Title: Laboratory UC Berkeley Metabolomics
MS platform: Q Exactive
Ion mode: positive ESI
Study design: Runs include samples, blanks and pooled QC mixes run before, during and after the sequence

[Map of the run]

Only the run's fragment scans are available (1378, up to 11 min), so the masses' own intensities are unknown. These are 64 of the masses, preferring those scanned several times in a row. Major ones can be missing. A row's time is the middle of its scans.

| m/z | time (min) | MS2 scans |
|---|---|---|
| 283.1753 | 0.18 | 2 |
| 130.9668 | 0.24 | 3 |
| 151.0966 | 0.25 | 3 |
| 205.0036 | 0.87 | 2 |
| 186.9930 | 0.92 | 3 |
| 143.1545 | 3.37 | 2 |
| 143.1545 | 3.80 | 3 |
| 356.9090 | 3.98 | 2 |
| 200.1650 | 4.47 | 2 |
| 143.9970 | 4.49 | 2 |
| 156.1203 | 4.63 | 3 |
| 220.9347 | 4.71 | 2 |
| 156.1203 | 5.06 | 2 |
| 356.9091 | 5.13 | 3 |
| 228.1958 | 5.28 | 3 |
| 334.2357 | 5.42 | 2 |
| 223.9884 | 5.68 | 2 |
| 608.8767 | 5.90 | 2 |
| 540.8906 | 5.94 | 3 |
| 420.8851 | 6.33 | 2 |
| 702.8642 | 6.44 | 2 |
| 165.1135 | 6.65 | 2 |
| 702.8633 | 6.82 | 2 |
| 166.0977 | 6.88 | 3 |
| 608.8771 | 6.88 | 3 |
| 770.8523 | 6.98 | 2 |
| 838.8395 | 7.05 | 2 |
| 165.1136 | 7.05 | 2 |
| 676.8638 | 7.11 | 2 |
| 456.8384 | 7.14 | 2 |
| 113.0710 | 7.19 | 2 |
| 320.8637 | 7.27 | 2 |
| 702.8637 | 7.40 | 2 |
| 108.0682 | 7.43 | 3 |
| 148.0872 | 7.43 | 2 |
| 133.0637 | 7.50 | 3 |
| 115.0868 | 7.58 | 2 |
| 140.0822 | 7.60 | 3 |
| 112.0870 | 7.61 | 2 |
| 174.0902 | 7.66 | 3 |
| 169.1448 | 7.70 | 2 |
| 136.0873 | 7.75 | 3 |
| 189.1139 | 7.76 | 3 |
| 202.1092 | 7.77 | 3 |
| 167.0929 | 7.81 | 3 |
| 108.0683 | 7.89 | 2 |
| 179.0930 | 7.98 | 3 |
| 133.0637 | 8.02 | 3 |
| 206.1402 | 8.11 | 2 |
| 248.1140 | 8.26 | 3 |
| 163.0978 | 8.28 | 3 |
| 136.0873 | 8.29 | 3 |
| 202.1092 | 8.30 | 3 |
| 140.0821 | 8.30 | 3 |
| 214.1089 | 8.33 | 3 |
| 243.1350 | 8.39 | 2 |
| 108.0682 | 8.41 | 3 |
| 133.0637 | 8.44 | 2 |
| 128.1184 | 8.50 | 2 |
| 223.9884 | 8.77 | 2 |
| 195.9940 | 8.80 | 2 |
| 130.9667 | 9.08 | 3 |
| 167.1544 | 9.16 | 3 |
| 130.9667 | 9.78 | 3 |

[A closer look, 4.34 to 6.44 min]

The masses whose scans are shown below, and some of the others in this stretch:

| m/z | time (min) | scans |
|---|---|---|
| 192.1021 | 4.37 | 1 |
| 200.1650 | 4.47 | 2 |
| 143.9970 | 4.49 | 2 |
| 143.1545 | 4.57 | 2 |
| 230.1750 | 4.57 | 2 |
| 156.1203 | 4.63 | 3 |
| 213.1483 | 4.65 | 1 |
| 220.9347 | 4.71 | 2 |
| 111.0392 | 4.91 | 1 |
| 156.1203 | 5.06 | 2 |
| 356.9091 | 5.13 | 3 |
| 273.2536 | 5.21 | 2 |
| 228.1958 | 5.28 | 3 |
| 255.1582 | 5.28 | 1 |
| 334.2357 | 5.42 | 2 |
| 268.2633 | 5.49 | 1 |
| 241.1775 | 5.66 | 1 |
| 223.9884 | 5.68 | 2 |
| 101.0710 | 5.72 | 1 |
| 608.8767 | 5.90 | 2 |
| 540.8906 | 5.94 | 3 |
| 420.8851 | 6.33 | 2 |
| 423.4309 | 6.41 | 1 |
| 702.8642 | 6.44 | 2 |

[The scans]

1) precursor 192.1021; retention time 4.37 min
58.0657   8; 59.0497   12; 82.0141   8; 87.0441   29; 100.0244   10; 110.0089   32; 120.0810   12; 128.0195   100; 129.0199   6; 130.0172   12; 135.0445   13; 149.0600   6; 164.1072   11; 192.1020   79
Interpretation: Best ion formula, uncertain: C11H14NO2+. This ion alone may not settle the call.

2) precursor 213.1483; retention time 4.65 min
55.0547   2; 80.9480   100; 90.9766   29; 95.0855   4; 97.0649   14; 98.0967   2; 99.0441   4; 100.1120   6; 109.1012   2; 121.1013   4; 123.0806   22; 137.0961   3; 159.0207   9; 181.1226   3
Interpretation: Best ion formula, uncertain: C12H21O3+. Much of the strong signal is not assigned to this ion.

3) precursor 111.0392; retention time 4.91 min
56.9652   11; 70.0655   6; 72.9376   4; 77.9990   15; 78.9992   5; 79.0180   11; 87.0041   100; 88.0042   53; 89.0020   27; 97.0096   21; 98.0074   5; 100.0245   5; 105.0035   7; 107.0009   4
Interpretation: Unassigned.

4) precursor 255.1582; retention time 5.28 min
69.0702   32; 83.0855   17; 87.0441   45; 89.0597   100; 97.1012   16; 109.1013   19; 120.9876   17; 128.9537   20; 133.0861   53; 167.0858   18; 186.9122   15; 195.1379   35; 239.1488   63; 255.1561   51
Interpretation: Precursor loses C2H4O2 to 195.1379, C6H10O4 to 109.1013. Fragments with one fitting formula: 133.0861 C6H13O3+, 109.1013 C8H13+, 97.1012 C7H13+, 89.0597 C4H9O2+, 87.0441 C4H7O2+, 83.0855 C6H11+, 69.0702 C5H9+.

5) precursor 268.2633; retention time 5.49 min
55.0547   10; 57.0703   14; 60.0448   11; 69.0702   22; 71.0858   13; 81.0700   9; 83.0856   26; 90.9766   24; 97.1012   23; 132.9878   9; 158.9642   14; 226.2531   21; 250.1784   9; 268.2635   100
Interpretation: Best ion formula, uncertain: C17H34NO+.
Ranked candidates for C17H33NO [M+H]+:
N-[(E)-pentadec-2-enyl]acetamide, CCCCCCCCCCCCC=CCNC(C)=O: 0.20
other: 0.80
Fragment ions:
55.0547 C4H7+
57.0703 C4H9+
60.0448 C2H6NO+
69.0702 C5H9+
71.0858 C5H11+
81.0700 C6H9+
83.0856 C6H11+
97.1012 C7H13+
226.2531 C15H32N+
268.2635 precursor

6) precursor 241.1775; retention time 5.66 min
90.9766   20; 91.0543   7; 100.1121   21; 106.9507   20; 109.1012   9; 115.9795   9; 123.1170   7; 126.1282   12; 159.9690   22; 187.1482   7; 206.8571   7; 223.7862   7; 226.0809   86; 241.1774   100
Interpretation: Best ion formula, uncertain: C12H26NaO3+. This ion alone may not settle the call. Much of the strong signal is not assigned to this ion.

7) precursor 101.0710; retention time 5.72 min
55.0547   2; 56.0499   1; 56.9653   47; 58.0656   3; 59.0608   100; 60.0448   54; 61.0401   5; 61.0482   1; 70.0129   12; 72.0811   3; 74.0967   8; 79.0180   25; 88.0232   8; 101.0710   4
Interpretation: Best ion formula, uncertain: C4H9N2O+.
Fragment ions:
59.0608 C2H7N2+
60.0448 C2H6NO+
101.0710 precursor

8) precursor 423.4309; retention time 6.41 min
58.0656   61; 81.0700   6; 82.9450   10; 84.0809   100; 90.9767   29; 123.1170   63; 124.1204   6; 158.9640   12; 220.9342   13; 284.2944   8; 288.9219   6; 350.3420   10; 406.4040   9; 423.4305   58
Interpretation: Likely N-(2,2,6,6-tetramethylpiperidin-4-yl)octadecanamide, CCCCCCCCCCCCCCCCCC(=O)NC1CC(C)(C)NC(C)(C)C1 or a close isomer (C27H54N2O, [M+H]+). Class: Fatty Acyls.
Fragment ions:
58.0656 C3H8N+
81.0700 C6H9+
84.0809 C5H10N+
123.1170 C9H15+
284.2944 C18H38NO+
350.3420 C23H44NO+
406.4040 C27H52NO+
423.4305 precursor

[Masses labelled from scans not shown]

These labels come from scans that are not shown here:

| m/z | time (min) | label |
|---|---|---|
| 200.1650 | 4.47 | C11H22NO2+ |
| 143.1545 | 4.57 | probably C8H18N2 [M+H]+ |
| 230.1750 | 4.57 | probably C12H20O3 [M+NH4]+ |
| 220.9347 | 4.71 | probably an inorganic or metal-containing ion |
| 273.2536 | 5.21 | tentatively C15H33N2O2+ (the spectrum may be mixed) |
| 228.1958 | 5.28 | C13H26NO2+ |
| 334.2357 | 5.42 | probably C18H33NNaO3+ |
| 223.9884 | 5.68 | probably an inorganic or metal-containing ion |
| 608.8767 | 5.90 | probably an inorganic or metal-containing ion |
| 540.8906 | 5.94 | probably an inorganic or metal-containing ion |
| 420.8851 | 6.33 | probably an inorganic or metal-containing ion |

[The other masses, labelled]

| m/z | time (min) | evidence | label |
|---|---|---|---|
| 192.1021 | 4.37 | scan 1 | tentatively C11H14NO2+ |
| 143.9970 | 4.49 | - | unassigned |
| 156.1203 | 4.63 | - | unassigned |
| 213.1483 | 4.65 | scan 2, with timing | probably [M+H]+ of the molecule that gives 230.1750 (C12H20O3) |
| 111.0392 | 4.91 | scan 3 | unassigned |
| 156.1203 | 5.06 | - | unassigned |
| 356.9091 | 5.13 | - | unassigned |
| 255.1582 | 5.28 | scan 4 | unassigned |
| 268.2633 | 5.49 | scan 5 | tentatively C17H34NO+ |
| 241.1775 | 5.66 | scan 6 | tentatively C12H26NaO3+ (the spectrum may be mixed) |
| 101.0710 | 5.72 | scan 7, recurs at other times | tentatively C4H9N2O+ (perhaps background, or a peak's tail) |
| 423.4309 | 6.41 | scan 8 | likely N-(2,2,6,6-tetramethylpiperidin-4-yl)octadecanamide or an isomer, C27H54N2O [M+H]+, usually a lab contaminant |
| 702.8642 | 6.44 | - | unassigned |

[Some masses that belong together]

- At 4.57 min, 2 masses probably come from one molecule, C12H20O3: 230.1750 [M+NH4]+ and 213.1483 [M+H]+.